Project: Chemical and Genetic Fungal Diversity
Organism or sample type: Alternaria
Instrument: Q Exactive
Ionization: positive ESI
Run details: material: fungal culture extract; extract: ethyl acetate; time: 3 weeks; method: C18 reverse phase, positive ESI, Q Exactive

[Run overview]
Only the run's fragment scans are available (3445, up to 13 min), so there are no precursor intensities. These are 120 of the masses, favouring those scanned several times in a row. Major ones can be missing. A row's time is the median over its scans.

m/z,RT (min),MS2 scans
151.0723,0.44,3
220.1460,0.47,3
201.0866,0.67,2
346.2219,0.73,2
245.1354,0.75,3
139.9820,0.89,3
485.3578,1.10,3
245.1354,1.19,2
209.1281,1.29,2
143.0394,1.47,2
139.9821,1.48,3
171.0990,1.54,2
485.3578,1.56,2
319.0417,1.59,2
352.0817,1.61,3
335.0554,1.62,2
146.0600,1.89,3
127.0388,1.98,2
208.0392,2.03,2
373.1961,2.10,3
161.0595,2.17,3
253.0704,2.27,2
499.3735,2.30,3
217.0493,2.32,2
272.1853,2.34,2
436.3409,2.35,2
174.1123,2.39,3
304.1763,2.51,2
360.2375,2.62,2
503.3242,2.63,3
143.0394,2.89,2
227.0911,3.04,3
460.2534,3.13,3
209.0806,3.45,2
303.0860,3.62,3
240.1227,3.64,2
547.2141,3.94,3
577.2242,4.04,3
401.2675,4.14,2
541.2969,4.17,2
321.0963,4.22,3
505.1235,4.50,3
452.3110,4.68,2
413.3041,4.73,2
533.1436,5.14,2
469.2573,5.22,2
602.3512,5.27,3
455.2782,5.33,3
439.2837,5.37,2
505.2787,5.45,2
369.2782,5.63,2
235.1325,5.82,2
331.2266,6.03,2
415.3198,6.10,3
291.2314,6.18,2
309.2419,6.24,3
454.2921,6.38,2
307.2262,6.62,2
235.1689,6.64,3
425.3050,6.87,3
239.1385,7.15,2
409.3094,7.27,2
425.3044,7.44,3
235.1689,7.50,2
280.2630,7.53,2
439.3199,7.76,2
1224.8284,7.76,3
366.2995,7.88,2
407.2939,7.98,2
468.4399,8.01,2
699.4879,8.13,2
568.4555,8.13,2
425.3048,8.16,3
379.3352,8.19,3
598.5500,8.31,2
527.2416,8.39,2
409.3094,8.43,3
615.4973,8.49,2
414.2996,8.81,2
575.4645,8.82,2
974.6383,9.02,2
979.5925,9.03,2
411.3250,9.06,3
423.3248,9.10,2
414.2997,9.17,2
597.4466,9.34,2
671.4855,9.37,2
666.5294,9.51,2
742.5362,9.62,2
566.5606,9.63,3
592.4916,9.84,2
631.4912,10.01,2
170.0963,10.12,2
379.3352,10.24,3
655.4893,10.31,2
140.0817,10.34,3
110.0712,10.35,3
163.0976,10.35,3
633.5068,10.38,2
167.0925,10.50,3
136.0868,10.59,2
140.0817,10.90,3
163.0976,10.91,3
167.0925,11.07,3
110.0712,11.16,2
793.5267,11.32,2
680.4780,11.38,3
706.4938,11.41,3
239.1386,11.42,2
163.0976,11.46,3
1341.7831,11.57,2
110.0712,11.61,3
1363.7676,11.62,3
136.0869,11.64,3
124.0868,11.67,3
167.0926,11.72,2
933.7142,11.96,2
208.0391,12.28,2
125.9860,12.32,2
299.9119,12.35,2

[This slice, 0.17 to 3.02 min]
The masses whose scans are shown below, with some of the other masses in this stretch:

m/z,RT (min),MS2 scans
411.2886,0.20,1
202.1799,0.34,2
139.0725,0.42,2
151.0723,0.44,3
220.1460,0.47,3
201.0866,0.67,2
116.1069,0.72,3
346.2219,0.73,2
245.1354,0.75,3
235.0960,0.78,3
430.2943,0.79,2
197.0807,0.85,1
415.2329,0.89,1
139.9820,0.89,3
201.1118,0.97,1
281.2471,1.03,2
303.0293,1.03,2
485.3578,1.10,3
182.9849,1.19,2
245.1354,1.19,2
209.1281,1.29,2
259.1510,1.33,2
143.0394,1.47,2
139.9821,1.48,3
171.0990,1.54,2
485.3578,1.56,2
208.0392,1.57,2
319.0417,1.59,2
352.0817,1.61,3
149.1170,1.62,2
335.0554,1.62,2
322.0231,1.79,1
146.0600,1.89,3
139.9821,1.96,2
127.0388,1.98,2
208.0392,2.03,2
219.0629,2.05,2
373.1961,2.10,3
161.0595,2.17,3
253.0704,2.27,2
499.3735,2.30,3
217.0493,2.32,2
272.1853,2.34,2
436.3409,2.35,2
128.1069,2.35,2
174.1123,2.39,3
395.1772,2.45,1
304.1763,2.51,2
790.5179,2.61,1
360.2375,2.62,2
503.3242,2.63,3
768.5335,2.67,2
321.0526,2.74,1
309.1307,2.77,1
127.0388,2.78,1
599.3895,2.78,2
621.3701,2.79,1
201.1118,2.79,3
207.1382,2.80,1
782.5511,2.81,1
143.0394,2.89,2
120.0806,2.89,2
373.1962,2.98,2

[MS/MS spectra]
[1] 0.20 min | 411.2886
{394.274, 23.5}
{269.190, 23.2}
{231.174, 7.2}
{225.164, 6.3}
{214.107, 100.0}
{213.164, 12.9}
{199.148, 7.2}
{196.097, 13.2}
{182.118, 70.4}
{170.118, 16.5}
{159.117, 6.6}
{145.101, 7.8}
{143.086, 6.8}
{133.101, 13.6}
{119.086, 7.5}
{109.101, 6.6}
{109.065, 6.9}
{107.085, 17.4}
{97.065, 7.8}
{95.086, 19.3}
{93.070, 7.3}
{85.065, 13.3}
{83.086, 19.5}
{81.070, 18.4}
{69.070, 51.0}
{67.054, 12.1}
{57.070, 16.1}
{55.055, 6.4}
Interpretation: Composition C27H39O3+; not identified further. Another ion of the same compound would help confirm this.

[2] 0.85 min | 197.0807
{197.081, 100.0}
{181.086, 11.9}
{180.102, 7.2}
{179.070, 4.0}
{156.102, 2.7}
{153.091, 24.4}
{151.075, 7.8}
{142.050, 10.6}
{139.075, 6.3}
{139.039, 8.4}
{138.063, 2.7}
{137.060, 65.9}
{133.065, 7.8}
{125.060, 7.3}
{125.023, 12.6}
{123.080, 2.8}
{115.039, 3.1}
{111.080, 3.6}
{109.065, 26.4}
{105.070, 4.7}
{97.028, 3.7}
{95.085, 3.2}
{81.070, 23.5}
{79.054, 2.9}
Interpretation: Assigned product ions: 153.091 C9H13O2+, 137.060 C8H9O2+, 109.065 C7H9O+. Ion C10H13O4+, likely [M+H]+ of C10H12O4; structure open.

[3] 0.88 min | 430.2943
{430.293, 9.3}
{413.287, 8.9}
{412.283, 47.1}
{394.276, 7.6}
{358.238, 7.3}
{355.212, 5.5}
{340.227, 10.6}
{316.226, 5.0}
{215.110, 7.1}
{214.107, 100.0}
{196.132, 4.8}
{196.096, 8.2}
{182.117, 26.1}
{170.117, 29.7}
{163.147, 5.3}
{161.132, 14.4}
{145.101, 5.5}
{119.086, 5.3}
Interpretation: Level 2: C26H39NO4 | [M+H]+ | CCC(C)c1c(O)c(C(=O)C2C3C(C)CC(C)CC3C=CC2C2(C)OC2C)c(O)n1C

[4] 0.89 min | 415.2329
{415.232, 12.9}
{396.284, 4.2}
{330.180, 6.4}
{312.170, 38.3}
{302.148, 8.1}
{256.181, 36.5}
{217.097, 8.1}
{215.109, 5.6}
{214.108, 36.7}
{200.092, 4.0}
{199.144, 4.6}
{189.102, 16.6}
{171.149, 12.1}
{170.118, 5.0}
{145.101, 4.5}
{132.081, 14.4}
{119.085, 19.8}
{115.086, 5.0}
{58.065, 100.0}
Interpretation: Assigned ions: 312.170 C18H22N3O2+, 58.065 C3H8N+. Tentative: Tentoxin (C22H30N4O4, [M+H]+), CC(C)CC1NC(=O)C(C)N(C)C(=O)CNC(=O)C(=Cc2ccccc2)N(C)C1=O, or a close isomer. Compound class: Organic acids and derivatives / Carboxylic acids and derivatives.

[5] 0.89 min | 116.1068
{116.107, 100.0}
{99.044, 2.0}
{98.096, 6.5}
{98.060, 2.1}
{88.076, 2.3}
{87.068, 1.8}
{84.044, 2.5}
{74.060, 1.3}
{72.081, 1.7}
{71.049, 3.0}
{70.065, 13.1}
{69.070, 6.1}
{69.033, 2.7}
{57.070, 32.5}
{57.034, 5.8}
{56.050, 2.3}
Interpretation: Assigned ions: 98.096 C6H12N+, 70.065 C4H8N+, 57.070 C4H9+. Composition C6H14NO+; not identified further.

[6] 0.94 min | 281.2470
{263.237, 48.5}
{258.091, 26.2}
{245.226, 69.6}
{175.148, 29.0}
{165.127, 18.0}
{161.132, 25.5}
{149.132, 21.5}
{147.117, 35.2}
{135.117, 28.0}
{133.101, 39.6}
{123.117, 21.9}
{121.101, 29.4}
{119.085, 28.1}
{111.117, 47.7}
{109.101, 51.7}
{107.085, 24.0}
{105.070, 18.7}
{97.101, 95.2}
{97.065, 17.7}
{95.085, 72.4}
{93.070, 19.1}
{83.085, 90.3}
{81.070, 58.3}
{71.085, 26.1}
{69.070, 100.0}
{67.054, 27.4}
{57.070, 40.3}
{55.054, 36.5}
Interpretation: Peaks explained: 97.101 C7H13+, 95.085 C7H11+, 83.085 C6H11+, 69.070 C5H9+. Composition C18H33O2+; not identified further. Class: Fatty Acyls.

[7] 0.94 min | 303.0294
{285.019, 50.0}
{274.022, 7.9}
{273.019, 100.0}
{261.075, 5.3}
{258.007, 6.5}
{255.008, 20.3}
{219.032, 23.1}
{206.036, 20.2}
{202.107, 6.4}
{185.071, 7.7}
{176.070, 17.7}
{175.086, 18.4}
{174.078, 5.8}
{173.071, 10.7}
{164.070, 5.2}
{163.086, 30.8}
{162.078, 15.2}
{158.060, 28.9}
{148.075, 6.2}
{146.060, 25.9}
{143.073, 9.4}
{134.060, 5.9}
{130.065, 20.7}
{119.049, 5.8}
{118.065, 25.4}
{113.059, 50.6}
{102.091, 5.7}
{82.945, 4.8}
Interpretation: Fragments: 285.019 C12H11Cl2N2O2+, 273.019 C11H11Cl2N2O2+, 113.059 C6H9O2+. Ion C12H13Cl2N2O3+, likely [M+H]+ of C12H12Cl2N2O3; structure open.

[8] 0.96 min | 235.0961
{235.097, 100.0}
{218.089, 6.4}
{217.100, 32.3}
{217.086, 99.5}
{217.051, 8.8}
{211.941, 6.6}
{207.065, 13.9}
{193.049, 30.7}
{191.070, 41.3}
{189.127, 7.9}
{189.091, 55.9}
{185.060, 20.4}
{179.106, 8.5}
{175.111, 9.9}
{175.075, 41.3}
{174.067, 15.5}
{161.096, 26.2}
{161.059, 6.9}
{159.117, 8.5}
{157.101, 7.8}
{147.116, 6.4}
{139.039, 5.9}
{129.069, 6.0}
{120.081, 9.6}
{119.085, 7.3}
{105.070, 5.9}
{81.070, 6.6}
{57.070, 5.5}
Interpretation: Assigned product ions: 217.086 C13H13O3+, 193.049 C10H9O4+, 191.070 C11H11O3+, 189.091 C12H13O2+, 175.075 C11H11O2+, 161.096 C11H13O+. Ion C13H15O4+, likely [M+H]+ of C13H14O4; structure open.

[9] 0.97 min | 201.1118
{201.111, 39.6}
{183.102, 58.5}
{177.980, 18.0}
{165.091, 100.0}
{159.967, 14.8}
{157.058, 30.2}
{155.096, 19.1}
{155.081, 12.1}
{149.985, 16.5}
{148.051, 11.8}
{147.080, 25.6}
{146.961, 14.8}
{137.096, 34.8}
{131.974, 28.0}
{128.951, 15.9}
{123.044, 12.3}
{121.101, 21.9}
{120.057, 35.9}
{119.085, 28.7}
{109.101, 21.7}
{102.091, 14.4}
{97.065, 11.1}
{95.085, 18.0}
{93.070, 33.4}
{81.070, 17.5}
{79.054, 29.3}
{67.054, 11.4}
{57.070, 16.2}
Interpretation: Assigned product ions: 183.102 C10H15O3+, 165.091 C10H13O2+, 137.096 C9H13O+, 119.085 C9H11+, 93.070 C7H9+, 79.054 C6H7+. Composition C10H17O4+; not identified further.

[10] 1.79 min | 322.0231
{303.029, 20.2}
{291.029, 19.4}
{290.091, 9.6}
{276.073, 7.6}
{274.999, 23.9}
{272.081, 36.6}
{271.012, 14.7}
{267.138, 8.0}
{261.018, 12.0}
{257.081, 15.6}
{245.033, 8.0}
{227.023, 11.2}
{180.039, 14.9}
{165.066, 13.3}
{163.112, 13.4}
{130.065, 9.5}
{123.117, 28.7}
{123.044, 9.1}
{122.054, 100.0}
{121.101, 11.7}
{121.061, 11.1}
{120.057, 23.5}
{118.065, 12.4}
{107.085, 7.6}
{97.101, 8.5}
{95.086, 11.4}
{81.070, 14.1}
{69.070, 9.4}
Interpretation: By mass alone: 130.065 C9H8N+, 118.065 C8H8N+, 95.086 C7H11+, 81.070 C6H9+, 69.070 C5H9+.

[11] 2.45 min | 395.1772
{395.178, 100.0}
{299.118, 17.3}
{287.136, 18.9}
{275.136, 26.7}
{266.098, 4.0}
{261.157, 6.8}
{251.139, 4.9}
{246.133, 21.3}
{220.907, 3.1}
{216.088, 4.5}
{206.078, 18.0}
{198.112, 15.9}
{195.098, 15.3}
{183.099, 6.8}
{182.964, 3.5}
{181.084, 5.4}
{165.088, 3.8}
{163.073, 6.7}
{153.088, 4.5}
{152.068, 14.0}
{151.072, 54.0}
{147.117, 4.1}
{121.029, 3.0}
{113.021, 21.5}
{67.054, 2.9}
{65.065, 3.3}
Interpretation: Ion C17H28N2NaO7+, likely [M+Na]+ of C17H28N2O7; structure open. Another ion of the same compound would help confirm this.

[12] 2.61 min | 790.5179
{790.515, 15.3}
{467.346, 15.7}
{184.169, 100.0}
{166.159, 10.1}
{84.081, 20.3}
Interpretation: By mass alone: 166.159 C11H20N+, 84.081 C5H10N+.

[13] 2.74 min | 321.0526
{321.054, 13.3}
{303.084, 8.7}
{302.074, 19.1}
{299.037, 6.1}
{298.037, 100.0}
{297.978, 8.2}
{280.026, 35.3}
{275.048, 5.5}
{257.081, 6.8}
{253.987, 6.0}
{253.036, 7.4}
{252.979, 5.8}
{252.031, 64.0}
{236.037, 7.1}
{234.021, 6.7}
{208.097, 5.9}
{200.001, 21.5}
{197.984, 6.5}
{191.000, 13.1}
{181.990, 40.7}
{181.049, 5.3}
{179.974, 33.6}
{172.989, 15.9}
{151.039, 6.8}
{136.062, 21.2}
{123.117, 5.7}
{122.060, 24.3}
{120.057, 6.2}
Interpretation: Probably not a sample metabolite as such: iron adduct ion, FeC13H17N2O4+.

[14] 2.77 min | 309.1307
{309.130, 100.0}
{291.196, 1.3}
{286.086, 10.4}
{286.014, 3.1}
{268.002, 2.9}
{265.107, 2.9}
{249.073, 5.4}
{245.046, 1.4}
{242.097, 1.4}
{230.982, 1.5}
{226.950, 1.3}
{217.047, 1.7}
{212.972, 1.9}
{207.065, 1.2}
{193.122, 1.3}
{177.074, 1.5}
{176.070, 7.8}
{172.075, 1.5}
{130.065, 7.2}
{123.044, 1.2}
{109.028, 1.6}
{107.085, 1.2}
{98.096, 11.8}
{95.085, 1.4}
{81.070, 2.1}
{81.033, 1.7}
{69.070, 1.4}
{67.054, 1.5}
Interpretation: Best ion formula, uncertain: C14H22NaO6+. Another ion of the same compound would help confirm this.

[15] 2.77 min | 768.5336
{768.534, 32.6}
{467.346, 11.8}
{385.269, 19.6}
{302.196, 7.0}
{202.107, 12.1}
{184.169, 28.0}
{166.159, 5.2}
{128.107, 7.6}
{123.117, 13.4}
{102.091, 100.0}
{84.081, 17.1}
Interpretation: By mass alone: 166.159 C11H20N+, 128.107 C7H14NO+, 123.117 C9H15+, 102.091 C5H12NO+, 84.081 C5H10N+.

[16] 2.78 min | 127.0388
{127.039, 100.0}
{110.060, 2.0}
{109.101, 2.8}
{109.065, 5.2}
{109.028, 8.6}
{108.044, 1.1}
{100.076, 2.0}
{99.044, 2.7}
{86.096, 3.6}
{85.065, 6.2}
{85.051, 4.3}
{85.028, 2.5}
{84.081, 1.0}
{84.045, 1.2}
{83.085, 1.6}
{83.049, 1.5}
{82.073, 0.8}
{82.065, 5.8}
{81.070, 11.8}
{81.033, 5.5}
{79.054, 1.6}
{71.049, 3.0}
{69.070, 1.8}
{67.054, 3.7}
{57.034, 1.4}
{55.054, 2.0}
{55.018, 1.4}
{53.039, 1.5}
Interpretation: Mass differences fit H2O to 109.028, CO to 99.044, C2H2O to 85.028, CH2O2 to 81.033. By mass alone: 109.028 C6H5O2+, 99.044 C5H7O2+, 81.033 C5H5O+, 71.049 C4H7O+, 67.054 C5H7+.

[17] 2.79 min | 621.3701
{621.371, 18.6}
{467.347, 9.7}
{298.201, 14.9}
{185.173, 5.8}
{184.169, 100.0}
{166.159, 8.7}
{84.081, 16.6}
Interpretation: By mass alone: 166.159 C11H20N+, 84.081 C5H10N+.

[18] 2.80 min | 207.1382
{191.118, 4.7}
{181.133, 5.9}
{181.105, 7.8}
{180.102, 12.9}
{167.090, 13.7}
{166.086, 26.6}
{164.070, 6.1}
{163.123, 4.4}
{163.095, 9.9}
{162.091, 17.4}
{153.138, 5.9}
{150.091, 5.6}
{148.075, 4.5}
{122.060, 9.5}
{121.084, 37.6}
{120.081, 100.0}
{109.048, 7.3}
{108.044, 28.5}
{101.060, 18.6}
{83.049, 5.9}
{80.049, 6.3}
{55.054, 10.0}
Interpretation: By mass alone: 153.138 C9H17N2+, 150.091 C9H12NO+, 101.060 C5H9O2+, 83.049 C5H7O+, 55.054 C4H7+.

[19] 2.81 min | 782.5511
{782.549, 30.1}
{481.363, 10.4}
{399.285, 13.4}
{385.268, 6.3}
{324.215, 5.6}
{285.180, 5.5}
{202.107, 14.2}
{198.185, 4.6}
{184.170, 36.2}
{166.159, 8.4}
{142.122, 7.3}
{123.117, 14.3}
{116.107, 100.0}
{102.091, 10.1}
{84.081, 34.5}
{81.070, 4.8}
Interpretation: By mass alone: 166.159 C11H20N+, 123.117 C9H15+, 116.107 C6H14NO+, 102.091 C5H12NO+, 84.081 C5H10N+.

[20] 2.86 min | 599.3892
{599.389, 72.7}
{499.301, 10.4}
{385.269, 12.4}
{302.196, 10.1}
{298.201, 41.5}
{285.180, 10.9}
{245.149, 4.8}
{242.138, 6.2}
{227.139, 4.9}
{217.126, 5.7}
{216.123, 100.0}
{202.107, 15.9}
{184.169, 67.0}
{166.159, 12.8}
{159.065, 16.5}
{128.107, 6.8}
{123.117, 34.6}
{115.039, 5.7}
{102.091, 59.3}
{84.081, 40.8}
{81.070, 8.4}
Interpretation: Assigned product ions: 216.123 C10H18NO4+, 184.169 C11H22NO+. Best ion formula, uncertain: C31H55N2O9+.

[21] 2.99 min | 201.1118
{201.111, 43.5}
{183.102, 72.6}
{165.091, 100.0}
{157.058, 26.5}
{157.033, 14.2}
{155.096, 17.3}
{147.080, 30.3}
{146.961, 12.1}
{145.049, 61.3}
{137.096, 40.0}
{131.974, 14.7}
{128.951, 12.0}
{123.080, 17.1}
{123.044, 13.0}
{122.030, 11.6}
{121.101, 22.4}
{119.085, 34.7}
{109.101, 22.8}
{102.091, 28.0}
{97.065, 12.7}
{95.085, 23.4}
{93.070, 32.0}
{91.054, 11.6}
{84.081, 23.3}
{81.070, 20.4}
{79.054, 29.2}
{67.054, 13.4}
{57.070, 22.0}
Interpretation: Mass differences fit H2O to 183.102, 2 H2O to 165.091, C4H8 to 145.049, CH2O2 + H2O to 137.096. By mass alone: 145.049 C6H9O4+, 137.096 C9H13O+, 95.085 C7H11+, 93.070 C7H9+, 79.054 C6H7+.

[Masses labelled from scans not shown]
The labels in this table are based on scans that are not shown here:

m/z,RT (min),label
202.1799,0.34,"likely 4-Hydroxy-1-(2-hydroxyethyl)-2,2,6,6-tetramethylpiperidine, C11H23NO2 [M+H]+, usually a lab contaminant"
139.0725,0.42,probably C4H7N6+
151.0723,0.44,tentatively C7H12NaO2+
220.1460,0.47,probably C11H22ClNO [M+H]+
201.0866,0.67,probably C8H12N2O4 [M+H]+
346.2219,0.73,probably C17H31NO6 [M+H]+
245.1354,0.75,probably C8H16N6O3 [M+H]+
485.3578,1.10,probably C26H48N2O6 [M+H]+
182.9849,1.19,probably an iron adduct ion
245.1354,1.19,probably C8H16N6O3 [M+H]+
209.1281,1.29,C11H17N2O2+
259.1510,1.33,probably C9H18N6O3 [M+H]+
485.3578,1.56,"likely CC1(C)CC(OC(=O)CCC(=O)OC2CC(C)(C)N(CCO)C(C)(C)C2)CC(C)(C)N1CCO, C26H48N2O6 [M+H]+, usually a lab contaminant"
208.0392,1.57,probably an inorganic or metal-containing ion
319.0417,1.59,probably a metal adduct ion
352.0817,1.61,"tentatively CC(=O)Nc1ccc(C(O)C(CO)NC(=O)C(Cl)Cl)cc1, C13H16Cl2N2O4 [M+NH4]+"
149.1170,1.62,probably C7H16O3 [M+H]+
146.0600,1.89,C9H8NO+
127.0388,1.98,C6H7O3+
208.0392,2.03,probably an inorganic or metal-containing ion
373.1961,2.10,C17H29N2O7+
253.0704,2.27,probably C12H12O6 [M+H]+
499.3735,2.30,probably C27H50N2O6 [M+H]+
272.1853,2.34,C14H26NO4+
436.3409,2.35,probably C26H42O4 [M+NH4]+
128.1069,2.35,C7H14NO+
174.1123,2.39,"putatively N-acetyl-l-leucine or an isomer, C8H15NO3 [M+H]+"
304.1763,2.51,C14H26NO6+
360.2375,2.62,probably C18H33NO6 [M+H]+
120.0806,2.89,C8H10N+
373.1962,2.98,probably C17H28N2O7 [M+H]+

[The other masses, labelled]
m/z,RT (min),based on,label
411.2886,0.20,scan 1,probably C27H39O3+
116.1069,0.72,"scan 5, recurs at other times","C6H14NO+ (perhaps background, or a peak's tail)"
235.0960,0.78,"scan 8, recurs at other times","probably C13H14O4 [M+H]+ (perhaps background, or a peak's tail)"
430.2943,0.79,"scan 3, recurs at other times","putatively CCC(C)c1c(O)c(C(=O)C2C3C(C)CC(C)CC3C=CC2C2(C)OC2C)c(O)n1C, C26H39NO4 [M+H]+ (perhaps background, or a peak's tail)"
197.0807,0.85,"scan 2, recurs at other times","probably C10H12O4 [M+H]+ (perhaps background, or a peak's tail)"
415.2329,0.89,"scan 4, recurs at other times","tentatively Tentoxin or an isomer, C22H30N4O4 [M+H]+ (perhaps background, or a peak's tail)"
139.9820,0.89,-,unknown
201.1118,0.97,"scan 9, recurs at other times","C10H17O4+ (perhaps background, or a peak's tail)"
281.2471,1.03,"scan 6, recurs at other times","C18H33O2+ (perhaps background, or a peak's tail)"
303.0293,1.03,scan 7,probably C12H12Cl2N2O3 [M+H]+
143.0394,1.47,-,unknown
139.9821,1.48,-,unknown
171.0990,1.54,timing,probably [M+Na]+ of the molecule that gives 149.1170 (C7H16O3)
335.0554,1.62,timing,probably [M+H]+ of the molecule that gives 352.0817 (tentatively CC(=O)Nc1ccc(C(O)C(CO)NC(=O)C(Cl)Cl)cc1)
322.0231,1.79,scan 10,unknown
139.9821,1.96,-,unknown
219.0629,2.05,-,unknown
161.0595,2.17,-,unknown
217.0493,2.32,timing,probably [M+H-2H2O]+ of the molecule that gives 253.0704 (C12H12O6)
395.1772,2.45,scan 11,probably C17H28N2O7 [M+Na]+
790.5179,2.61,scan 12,unknown
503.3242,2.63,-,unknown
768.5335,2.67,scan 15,unknown
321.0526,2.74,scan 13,probably an iron adduct ion
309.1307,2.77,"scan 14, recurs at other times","tentatively C14H22NaO6+ (perhaps background, or a peak's tail)"
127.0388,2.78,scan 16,unknown
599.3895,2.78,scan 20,tentatively C31H55N2O9+
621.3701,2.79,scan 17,unknown
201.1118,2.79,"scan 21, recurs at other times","unknown (perhaps background, or a peak's tail)"
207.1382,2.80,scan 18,unknown
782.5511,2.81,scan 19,unknown
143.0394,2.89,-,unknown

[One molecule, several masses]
- At 1.61 min, 2 masses probably come from one molecule, tentatively CC(=O)Nc1ccc(C(O)C(CO)NC(=O)C(Cl)Cl)cc1 (C13H16Cl2N2O4): 352.0817 [M+NH4]+ and 335.0554 [M+H]+.
- At 1.62 min, 2 masses probably come from one molecule, C7H16O3: 149.1170 [M+H]+ and 171.0990 [M+Na]+.
- At 2.27 min, 2 masses probably come from one molecule, C12H12O6: 253.0704 [M+H]+ and 217.0493 [M+H-2H2O]+.